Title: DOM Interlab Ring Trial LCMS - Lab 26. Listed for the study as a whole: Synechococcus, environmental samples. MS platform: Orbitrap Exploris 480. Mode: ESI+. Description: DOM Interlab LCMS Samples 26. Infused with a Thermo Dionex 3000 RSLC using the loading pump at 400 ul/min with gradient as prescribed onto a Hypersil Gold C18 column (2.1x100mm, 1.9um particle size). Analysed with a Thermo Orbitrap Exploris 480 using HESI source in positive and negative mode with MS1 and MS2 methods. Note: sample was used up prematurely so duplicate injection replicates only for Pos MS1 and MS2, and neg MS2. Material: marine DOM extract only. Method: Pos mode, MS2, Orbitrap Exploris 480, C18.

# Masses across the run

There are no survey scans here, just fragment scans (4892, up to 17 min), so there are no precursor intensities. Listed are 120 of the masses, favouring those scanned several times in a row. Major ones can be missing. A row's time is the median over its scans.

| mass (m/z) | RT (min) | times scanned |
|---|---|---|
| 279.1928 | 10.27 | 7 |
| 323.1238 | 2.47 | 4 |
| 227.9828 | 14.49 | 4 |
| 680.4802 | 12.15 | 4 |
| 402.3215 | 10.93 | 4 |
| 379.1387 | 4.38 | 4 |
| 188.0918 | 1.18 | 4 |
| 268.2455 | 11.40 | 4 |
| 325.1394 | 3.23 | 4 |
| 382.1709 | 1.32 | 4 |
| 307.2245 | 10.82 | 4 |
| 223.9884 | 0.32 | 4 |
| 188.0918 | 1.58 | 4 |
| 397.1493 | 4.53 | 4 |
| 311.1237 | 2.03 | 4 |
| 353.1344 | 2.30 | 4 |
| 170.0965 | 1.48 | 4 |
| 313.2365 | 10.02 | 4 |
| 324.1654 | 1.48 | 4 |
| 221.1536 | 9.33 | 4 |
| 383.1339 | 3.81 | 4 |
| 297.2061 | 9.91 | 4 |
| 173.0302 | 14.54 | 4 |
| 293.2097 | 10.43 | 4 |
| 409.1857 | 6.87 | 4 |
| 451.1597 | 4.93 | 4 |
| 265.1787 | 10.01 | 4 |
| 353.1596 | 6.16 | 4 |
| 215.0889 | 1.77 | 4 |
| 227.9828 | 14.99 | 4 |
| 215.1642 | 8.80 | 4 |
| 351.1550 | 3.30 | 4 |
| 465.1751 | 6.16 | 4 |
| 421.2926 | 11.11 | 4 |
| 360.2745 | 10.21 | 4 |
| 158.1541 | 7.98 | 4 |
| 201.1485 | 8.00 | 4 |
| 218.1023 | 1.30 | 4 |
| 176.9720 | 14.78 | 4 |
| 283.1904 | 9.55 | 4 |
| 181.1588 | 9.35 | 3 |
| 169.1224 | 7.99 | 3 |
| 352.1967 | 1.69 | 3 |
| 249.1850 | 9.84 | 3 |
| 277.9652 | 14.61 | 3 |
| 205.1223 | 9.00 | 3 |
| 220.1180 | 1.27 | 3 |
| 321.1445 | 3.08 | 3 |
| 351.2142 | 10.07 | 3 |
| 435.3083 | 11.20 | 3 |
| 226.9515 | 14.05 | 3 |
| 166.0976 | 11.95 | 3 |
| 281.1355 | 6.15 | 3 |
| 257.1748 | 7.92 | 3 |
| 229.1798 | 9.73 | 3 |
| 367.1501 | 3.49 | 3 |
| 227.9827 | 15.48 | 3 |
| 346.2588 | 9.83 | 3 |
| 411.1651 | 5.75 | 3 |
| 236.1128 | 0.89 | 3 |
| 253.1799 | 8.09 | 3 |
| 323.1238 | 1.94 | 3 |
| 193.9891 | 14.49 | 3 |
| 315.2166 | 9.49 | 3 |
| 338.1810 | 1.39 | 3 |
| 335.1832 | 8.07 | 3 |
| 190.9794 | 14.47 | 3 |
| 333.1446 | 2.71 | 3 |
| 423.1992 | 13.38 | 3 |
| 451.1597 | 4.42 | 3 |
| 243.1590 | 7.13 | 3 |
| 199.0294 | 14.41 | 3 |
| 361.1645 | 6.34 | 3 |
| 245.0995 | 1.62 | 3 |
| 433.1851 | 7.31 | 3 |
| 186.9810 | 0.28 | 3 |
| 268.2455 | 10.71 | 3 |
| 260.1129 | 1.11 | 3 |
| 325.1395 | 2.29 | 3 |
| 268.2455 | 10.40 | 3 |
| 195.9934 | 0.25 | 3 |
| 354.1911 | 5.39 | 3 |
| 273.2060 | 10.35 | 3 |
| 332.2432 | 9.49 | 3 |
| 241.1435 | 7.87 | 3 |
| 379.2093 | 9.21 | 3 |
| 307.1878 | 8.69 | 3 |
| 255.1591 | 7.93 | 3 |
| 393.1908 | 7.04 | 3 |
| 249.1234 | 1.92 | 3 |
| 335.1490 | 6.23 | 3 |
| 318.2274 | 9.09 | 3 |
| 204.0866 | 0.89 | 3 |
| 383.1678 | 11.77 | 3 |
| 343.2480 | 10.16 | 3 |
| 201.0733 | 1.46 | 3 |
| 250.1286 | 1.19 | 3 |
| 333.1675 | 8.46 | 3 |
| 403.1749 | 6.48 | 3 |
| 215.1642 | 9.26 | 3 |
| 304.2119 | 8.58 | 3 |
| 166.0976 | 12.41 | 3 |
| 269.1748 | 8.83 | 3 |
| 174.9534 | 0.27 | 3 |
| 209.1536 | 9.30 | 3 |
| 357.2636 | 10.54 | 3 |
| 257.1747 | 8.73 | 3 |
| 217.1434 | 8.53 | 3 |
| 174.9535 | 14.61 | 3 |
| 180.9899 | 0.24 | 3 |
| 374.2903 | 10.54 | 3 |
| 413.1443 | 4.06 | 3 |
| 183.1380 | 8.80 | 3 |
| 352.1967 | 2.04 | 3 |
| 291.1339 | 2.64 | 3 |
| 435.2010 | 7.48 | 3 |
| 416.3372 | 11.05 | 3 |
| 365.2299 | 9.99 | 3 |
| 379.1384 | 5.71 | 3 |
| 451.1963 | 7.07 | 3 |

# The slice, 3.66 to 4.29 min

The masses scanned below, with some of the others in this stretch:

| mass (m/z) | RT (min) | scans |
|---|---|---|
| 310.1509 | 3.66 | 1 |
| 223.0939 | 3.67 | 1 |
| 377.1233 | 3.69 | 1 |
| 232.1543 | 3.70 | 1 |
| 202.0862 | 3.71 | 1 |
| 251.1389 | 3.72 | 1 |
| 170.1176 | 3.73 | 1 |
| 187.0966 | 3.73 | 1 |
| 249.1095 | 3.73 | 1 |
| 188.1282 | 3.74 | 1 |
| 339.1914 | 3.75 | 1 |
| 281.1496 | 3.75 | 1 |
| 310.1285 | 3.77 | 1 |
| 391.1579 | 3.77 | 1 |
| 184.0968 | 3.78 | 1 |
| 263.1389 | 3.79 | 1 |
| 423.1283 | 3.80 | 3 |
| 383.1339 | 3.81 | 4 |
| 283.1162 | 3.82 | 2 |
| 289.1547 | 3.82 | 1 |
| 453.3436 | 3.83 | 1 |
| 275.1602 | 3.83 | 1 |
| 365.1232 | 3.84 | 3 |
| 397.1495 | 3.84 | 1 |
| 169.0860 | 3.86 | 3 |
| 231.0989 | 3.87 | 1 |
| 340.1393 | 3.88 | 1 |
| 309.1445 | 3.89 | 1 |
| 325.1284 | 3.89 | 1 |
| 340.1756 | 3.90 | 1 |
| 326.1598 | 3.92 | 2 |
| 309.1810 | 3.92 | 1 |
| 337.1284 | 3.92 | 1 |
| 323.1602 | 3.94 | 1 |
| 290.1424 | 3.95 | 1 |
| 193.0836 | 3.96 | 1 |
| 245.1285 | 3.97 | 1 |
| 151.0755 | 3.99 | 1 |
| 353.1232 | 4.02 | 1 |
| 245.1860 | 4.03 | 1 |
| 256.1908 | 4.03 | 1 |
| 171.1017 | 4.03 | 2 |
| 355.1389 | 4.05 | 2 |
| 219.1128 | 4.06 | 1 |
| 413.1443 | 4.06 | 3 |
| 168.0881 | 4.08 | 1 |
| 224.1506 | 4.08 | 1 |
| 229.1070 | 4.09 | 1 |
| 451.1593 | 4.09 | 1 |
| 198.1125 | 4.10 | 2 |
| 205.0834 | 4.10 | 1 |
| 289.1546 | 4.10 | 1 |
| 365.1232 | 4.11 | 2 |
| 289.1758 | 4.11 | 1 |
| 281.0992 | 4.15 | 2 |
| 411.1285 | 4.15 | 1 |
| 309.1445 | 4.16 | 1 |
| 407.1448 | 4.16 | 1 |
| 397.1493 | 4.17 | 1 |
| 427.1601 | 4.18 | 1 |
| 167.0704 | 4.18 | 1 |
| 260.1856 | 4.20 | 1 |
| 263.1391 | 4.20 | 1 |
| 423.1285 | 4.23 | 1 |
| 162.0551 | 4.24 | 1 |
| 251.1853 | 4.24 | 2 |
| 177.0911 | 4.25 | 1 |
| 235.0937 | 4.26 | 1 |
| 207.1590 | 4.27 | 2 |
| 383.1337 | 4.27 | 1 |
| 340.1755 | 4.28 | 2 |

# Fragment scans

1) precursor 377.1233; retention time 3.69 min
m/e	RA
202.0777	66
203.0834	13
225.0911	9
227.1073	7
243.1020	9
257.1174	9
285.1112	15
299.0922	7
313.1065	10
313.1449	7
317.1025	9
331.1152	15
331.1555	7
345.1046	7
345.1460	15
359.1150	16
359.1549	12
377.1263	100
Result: Tentative formulas, best first: C19H21O8+ 0.95. The first would be C19H20O8 as [M+H]+. If C19H21O8+: assigned product ions: 317.1025 C17H17O6+, 313.1065 C18H17O5+, 299.0922 C17H15O5+, 285.1112 C17H17O4+, 257.1174 C16H17O3+, 243.1020 C15H15O3+, 227.1073 C15H15O2+, 225.0911 C15H13O2+. Mass differences fit C2H4O2 to 317.1025, CH2O2 + H2O to 313.1065.

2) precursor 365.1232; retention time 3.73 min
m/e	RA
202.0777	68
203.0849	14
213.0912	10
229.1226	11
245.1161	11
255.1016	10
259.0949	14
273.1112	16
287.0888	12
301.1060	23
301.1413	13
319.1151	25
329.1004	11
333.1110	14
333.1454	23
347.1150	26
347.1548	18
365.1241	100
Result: Ion formula C18H21O8+; adduct and structure open.
Peak formulas, by exact mass:
m/z 213.0912 C14H13O2+
m/z 229.1226 C15H17O2+
m/z 255.1016 C16H15O3+
m/z 273.1112 C16H17O4+
m/z 365.1241 C18H21O8+ precursor

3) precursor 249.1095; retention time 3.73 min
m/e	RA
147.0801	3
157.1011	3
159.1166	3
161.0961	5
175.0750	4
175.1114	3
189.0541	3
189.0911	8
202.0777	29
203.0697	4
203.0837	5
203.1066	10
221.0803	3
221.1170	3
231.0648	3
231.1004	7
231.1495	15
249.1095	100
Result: Best ion formula, uncertain: C12H18NaO4+. This ion alone may not settle the call.

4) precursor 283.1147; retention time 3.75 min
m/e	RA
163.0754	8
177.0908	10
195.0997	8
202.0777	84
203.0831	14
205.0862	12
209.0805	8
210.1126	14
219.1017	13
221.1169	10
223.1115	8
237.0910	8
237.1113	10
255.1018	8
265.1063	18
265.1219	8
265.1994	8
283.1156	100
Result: No confident match or formula.

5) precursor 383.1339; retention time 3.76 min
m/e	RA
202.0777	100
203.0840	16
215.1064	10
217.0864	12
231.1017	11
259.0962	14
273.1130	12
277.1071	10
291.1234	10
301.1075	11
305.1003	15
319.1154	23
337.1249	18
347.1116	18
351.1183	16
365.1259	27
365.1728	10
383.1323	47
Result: C18H23O9+; most likely C18H22O9 as [M+H]+. No structure assigned.
Peak formulas, by exact mass:
m/z 215.1064 C14H15O2+
m/z 217.0864 C13H13O3+
m/z 231.1017 C14H15O3+
m/z 259.0962 C15H15O4+
m/z 273.1130 C16H17O4+
m/z 277.1071 C15H17O5+
m/z 291.1234 C16H19O5+
m/z 301.1075 C17H17O5+
m/z 347.1116 C18H19O7+
m/z 383.1323 C18H23O9+ precursor

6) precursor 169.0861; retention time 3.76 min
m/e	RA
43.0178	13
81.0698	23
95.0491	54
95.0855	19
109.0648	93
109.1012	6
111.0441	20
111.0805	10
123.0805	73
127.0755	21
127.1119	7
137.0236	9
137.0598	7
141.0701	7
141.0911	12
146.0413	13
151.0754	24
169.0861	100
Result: Ion formula C9H13O3+; adduct and structure open.
Peak formulas, by exact mass:
m/z 43.0178 C2H3O+
m/z 81.0698 C6H9+
m/z 95.0491 C6H7O+
m/z 95.0855 C7H11+
m/z 109.0648 C7H9O+
m/z 111.0441 C6H7O2+
m/z 111.0805 C7H11O+
m/z 123.0805 C8H11O+
m/z 127.0755 C7H11O2+
m/z 137.0598 C8H9O2+
m/z 141.0911 C8H13O2+
m/z 151.0754 C9H11O2+
m/z 169.0861 C9H13O3+ precursor

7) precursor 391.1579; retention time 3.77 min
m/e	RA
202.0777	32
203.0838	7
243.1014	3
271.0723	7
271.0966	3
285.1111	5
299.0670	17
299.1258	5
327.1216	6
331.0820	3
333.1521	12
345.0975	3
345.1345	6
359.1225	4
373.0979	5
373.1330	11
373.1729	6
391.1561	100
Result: Reads as calcium adduct ion (CaC15H31N2O5S+).

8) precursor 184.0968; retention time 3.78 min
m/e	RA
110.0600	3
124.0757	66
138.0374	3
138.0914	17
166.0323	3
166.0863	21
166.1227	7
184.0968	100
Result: Ion formula C9H14NO3+; adduct and structure open.
Peak formulas, by exact mass:
m/z 110.0600 C6H8NO+
m/z 124.0757 C7H10NO+
m/z 138.0914 C8H12NO+
m/z 166.0863 C9H12NO2+
m/z 184.0968 C9H14NO3+ precursor

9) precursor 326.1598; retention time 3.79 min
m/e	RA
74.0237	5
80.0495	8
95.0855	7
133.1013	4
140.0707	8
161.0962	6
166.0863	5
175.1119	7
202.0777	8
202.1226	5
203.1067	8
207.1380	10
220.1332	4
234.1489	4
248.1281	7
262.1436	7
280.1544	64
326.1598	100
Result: Level 3: related to the [M+H]+ ion of 3-Pyrrolidineacetic acid, 2-carboxy-4-[(1Z,3E,5R)-5-carboxy-1-methyl-1,3-hexadien-1-yl]-, (2S,3S,4S)-, CC(=CC=CC(C)C(=O)O)C1CNC(C(=O)O)C1CC(=O)O, with +CH2 (+14.0157 Da). (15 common, 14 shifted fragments) Formula C16H23NO6, [M+H]+. Suggests one more CH2 (methylated form or homolog). The formula is firmer than the structure.
Peak formulas, by exact mass:
m/z 80.0495 C5H6N+
m/z 95.0855 C7H11+
m/z 133.1013 C10H13+
m/z 140.0707 C7H10NO2+
m/z 161.0962 C11H13O+
m/z 166.0863 C9H12NO2+
m/z 175.1119 C12H15O+
m/z 202.1226 C13H16NO+
m/z 203.1067 C13H15O2+
m/z 207.1380 C13H19O2+
m/z 220.1332 C13H18NO2+
m/z 234.1489 C14H20NO2+
m/z 248.1281 C14H18NO3+
m/z 262.1436 C15H20NO3+
m/z 280.1544 C15H22NO4+
m/z 326.1598 C16H24NO6+ precursor

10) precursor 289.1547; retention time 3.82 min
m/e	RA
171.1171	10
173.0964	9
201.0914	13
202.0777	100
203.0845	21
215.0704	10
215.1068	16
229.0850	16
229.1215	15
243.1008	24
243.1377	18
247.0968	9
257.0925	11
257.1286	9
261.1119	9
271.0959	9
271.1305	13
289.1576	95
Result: Tentative formulas, best first: C16H21N2O3+ 0.28. Fragments with one fitting formula: 171.1171 C13H15+.

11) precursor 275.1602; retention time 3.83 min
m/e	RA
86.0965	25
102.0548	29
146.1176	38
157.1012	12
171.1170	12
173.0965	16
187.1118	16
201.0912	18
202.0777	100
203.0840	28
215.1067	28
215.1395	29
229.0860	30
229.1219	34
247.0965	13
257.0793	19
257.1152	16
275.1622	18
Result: Ion formula C12H23N2O5+; adduct and structure open. This scan alone may not settle the call.

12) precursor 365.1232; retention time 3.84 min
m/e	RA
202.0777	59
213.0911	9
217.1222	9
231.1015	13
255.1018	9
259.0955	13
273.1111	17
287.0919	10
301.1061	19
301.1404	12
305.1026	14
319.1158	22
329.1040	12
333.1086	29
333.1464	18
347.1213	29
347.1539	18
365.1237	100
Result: Appears at about the same time as scan 5, and the two masses fit one molecule, C18H22O9, as [M+H]+ there and [M+H-H2O]+ here. That would make the ion C18H21O8+.
Peak formulas, by exact mass:
m/z 213.0911 C14H13O2+
m/z 217.1222 C14H17O2+
m/z 231.1015 C14H15O3+
m/z 255.1018 C16H15O3+
m/z 259.0955 C15H15O4+
m/z 287.0919 C16H15O5+
m/z 301.1061 C17H17O5+
m/z 305.1026 C16H17O6+
m/z 365.1237 C18H21O8+ precursor

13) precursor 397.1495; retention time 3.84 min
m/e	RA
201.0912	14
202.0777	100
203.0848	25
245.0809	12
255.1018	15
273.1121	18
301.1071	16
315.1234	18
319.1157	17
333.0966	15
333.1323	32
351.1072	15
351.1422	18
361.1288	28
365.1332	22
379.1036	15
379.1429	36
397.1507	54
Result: C19H25O9+; most likely C19H24O9 as [M+H]+. No structure assigned.
Peak formulas, by exact mass:
m/z 201.0912 C13H13O2+
m/z 245.0809 C14H13O4+
m/z 255.1018 C16H15O3+
m/z 273.1121 C16H17O4+
m/z 301.1071 C17H17O5+
m/z 315.1234 C18H19O5+
m/z 333.0966 C17H17O7+
m/z 333.1323 C18H21O6+
m/z 351.1072 C17H19O8+
m/z 361.1288 C19H21O7+
m/z 397.1507 C19H25O9+ precursor

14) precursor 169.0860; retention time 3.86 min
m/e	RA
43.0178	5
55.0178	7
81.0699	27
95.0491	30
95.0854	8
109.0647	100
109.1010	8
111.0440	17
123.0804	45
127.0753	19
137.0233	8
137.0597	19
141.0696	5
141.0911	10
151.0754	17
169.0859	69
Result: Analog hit: Vanylglycol | COc1cc(C(O)CO)ccc1O | [M+H-H2O]+ | delta +2.0157 | +H2. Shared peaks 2, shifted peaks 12. Ion formula C9H13O3+. The formula is firmer than the structure.
Peak formulas, by exact mass:
m/z 81.0699 C6H9+
m/z 95.0491 C6H7O+
m/z 95.0854 C7H11+
m/z 109.0647 C7H9O+
m/z 111.0440 C6H7O2+
m/z 123.0804 C8H11O+
m/z 127.0753 C7H11O2+
m/z 137.0597 C8H9O2+
m/z 141.0911 C8H13O2+
m/z 151.0754 C9H11O2+
m/z 169.0859 C9H13O3+ precursor

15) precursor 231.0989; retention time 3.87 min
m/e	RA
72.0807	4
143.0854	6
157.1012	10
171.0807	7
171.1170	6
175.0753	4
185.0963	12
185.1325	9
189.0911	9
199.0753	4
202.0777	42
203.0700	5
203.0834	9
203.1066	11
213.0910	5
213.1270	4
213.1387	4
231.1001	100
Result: Best ion formula, uncertain: C12H16NaO3+. This ion alone may not settle the call.

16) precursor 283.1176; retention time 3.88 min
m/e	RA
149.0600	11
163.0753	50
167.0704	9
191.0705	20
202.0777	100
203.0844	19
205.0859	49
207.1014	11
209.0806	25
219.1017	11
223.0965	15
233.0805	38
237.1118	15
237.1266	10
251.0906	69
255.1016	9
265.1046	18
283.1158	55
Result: Mass differences fit CH4O to 251.0906, CH2O2 to 237.1118, C2H4O2 to 223.0965, CH2O2 + H2O to 219.1017. Fragments with one fitting formula: 167.0704 C9H11O3+.

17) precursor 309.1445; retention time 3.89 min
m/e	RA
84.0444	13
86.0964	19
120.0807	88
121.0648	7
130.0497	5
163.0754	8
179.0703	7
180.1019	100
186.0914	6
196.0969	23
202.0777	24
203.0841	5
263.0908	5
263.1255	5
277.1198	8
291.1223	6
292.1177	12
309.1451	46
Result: C15H21N2O5+; most likely C15H20N2O5 as [M+H]+. No structure assigned.
Peak formulas, by exact mass:
m/z 84.0444 C4H6NO+
m/z 86.0964 C5H12N+
m/z 120.0807 C8H10N+
m/z 121.0648 C8H9O+
m/z 130.0497 C5H8NO3+
m/z 163.0754 C10H11O2+
m/z 179.0703 C10H11O3+
m/z 180.1019 C10H14NO2+
m/z 186.0914 C12H12NO+
m/z 196.0969 C10H14NO3+
m/z 263.0908 C14H15O5+
m/z 292.1177 C15H18NO5+
m/z 309.1451 C15H21N2O5+ precursor
Ranked candidates for C15H20N2O5 [M+H]+:
COC(=O)C(Cc1ccccc1)NC(=O)CCC(N)C(=O)O (in silico) 0.23
not listed 0.77

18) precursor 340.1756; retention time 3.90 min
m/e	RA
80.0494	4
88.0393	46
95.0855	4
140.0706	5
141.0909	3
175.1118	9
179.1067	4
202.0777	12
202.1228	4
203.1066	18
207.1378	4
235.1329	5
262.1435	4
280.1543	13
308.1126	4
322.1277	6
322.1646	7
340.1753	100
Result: C17H26NO6+; most likely C17H25NO6 as [M+H]+. No structure assigned.
Peak formulas, by exact mass:
m/z 80.0494 C5H6N+
m/z 88.0393 C3H6NO2+
m/z 95.0855 C7H11+
m/z 140.0706 C7H10NO2+
m/z 141.0909 C8H13O2+
m/z 175.1118 C12H15O+
m/z 179.1067 C11H15O2+
m/z 202.1228 C13H16NO+
m/z 203.1066 C13H15O2+
m/z 207.1378 C13H19O2+
m/z 235.1329 C14H19O3+
m/z 262.1435 C15H20NO3+
m/z 280.1543 C15H22NO4+
m/z 322.1646 C17H24NO5+
m/z 340.1753 C17H26NO6+ precursor

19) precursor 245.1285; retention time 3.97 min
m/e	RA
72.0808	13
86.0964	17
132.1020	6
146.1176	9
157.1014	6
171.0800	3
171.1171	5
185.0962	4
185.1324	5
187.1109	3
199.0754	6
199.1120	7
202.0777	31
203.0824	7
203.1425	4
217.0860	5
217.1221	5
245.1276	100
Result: Best ion formula, uncertain: C14H17N2O2+. Possibly formed in the source.

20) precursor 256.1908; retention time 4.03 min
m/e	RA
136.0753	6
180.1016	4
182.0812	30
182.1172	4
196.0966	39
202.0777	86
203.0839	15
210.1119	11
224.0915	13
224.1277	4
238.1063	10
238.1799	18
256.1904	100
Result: Best ion formula, uncertain: C14H26NO3+. This spectrum alone may not be enough to confirm it.

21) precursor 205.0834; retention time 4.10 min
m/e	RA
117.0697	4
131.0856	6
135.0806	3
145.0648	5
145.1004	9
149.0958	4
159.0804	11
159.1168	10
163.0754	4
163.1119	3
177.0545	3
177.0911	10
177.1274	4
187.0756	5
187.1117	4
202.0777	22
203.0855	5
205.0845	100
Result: Best ion formula, uncertain: C10H14NaO3+.

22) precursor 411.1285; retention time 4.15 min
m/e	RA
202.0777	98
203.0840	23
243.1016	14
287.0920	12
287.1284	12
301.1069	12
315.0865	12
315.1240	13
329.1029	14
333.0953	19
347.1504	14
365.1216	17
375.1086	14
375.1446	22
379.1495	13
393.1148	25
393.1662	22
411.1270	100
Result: Best ion formula, uncertain: C19H23O10+.
Peak formulas, by exact mass:
m/z 243.1016 C15H15O3+
m/z 287.0920 C16H15O5+
m/z 287.1284 C17H19O4+
m/z 301.1069 C17H17O5+
m/z 315.0865 C17H15O6+
m/z 329.1029 C18H17O6+
m/z 375.1086 C19H19O8+
m/z 411.1270 C19H23O10+ precursor

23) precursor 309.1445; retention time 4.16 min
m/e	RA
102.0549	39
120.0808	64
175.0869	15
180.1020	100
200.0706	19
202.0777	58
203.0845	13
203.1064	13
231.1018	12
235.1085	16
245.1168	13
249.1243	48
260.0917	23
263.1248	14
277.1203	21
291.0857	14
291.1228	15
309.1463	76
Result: Tentatively COC(=O)CC(N)C(=O)NC(Cc1ccccc1)C(=O)OC or a related isomer (C15H20N2O5, [M+H]+). Likely class: Carboxylic acids and derivatives.
Peak formulas, by exact mass:
m/z 102.0549 C4H8NO2+
m/z 120.0808 C8H10N+
m/z 175.0869 C10H11N2O+
m/z 180.1020 C10H14NO2+
m/z 200.0706 C12H10NO2+
m/z 203.1064 C13H15O2+
m/z 231.1018 C14H15O3+
m/z 235.1085 C12H15N2O3+
m/z 249.1243 C13H17N2O3+
m/z 260.0917 C14H14NO4+
m/z 309.1463 C15H21N2O5+ precursor

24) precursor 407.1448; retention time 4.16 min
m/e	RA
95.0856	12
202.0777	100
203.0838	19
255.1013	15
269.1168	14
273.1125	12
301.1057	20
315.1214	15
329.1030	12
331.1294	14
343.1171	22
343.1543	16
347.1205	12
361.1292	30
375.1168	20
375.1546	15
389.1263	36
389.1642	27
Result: Fragments with one fitting formula: 95.0856 C7H11+.

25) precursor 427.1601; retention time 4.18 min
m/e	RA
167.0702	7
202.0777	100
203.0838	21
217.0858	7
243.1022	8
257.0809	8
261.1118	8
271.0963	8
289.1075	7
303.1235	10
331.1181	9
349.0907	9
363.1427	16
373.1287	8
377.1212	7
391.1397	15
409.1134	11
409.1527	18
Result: C20H27O10+; most likely C20H26O10 as [M+H]+. No structure assigned.
Peak formulas, by exact mass:
m/z 167.0702 C9H11O3+
m/z 217.0858 C13H13O3+
m/z 243.1022 C15H15O3+
m/z 261.1118 C15H17O4+
m/z 289.1075 C16H17O5+
m/z 303.1235 C17H19O5+
m/z 331.1181 C18H19O6+
m/z 373.1287 C20H21O7+
m/z 391.1397 C20H23O8+

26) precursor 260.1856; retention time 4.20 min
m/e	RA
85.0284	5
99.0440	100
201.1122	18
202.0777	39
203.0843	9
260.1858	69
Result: Best ion formula, uncertain: C13H26NO4+. This spectrum alone may not be enough to confirm it.
Peak formulas, by exact mass:
m/z 85.0284 C4H5O2+
m/z 99.0440 C5H7O2+
m/z 201.1122 C10H17O4+
m/z 260.1858 C13H26NO4+ precursor

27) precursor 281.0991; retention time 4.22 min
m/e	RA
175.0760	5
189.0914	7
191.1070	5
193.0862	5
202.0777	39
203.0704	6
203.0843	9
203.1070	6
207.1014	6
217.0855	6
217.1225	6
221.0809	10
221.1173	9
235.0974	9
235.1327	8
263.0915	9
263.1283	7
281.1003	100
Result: Best ion formula, uncertain: C12H18NaO6+. This ion alone may not settle the call.

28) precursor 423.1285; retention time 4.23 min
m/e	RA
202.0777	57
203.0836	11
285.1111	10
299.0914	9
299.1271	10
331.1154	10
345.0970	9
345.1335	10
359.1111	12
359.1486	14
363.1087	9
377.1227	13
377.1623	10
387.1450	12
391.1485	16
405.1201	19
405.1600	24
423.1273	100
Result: Mass differences fit CH2O2 to 377.1227.

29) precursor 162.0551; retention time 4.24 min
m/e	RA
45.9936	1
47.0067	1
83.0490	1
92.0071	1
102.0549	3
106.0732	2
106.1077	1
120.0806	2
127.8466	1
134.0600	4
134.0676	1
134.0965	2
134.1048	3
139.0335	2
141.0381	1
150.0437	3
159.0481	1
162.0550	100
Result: C9H8NO2+; most likely C9H7NO2 as [M+H]+. No structure assigned.

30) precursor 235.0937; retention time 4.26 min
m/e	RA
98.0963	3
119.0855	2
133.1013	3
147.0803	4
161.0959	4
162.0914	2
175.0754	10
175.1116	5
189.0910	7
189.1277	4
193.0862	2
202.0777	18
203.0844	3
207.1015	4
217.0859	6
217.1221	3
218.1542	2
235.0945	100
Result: Best ion formula, uncertain: C11H16NaO4+. This ion alone may not settle the call.

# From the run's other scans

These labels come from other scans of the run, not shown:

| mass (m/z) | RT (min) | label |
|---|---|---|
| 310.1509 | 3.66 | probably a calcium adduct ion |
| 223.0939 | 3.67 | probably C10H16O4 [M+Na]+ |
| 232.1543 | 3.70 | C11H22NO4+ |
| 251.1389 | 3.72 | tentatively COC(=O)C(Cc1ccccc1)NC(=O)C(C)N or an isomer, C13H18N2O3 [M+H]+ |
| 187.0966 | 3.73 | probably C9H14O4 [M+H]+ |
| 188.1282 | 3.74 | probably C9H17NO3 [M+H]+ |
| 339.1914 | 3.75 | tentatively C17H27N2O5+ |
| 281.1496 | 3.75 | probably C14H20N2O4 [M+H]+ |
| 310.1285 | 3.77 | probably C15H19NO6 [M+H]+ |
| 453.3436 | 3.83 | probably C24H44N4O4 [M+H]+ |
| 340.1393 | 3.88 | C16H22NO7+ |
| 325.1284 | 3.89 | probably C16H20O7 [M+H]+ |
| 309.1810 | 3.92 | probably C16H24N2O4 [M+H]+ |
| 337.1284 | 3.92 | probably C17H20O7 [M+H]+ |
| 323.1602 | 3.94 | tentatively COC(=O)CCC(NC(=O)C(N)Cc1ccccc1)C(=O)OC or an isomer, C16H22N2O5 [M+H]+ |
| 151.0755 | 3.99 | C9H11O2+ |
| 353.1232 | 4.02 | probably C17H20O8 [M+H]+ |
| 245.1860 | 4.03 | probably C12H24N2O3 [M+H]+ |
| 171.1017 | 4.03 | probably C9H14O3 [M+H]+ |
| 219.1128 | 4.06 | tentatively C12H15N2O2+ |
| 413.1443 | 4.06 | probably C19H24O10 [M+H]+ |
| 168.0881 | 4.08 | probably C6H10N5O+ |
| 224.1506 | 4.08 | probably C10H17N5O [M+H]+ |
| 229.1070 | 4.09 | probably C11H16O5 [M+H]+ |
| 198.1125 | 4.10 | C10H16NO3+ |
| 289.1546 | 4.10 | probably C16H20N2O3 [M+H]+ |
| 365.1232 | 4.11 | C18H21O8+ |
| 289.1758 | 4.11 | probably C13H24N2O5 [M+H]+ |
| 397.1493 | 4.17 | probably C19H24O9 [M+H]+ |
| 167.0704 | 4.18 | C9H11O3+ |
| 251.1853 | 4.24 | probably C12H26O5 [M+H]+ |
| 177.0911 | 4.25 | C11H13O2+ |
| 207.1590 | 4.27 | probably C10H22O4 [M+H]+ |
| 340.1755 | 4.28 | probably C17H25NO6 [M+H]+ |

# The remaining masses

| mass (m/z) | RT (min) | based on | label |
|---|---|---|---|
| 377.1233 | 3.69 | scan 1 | unknown |
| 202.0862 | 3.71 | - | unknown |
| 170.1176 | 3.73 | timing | probably [M+H-H2O]+ of the molecule that gives 188.1282 (C9H17NO3) |
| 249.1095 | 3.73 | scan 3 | tentatively C12H18NaO4+ |
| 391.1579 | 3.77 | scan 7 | probably a calcium adduct ion |
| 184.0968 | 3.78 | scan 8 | C9H14NO3+ |
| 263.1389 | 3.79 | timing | probably [M+H-H2O]+ of the molecule that gives 281.1496 (C14H20N2O4) |
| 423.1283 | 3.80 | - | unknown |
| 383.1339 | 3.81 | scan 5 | probably C18H22O9 [M+H]+ |
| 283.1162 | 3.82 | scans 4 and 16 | unknown |
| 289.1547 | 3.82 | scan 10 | unknown |
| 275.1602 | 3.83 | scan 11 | probably C12H23N2O5+ |
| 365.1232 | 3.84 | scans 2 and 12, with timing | probably [M+H-H2O]+ of the molecule that gives 383.1339 (C18H22O9) |
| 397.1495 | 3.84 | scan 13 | probably C19H24O9 [M+H]+ |
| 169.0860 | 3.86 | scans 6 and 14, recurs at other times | C9H13O3+ (perhaps background, or a peak's tail) |
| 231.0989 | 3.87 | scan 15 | tentatively C12H16NaO3+ |
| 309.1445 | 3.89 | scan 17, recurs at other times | probably C15H20N2O5 [M+H]+ (perhaps background, or a peak's tail) |
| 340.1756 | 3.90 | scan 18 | probably C17H25NO6 [M+H]+ |
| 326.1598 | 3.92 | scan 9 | probably C16H23NO6 [M+H]+ |
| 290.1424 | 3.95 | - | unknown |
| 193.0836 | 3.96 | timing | probably [M+Na]+ of the molecule that gives 171.1017 (C9H14O3) |
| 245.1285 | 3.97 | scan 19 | tentatively C14H17N2O2+ |
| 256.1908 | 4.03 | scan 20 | tentatively C14H26NO3+ |
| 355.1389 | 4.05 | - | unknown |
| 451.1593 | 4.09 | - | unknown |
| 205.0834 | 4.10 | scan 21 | tentatively C10H14NaO3+ |
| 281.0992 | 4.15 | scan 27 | tentatively C12H18NaO6+ |
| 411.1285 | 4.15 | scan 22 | tentatively C19H23O10+ |
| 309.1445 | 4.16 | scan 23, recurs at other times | tentatively COC(=O)CC(N)C(=O)NC(Cc1ccccc1)C(=O)OC or an isomer, C15H20N2O5 [M+H]+ (perhaps background, or a peak's tail) |
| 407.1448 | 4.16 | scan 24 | unknown |
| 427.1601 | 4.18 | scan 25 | probably C20H26O10 [M+H]+ |
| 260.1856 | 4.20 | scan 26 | tentatively C13H26NO4+ |
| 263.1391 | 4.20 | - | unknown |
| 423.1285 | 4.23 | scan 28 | unknown |
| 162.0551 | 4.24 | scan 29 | probably C9H7NO2 [M+H]+ |
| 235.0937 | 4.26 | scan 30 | tentatively C11H16NaO4+ |
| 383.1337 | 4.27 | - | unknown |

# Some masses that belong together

- At 3.74 min, 2 masses probably come from one molecule, C9H17NO3: 188.1282 [M+H]+ and 170.1176 [M+H-H2O]+.
- At 3.75 min, 2 masses probably come from one molecule, C14H20N2O4: 281.1496 [M+H]+ and 263.1389 [M+H-H2O]+.
- At 3.81 min, 2 masses probably come from one molecule, C18H22O9: 383.1339 [M+H]+ and 365.1232 [M+H-H2O]+.
- At 4.03 min, 2 masses probably come from one molecule, C9H14O3: 171.1017 [M+H]+ and 193.0836 [M+Na]+.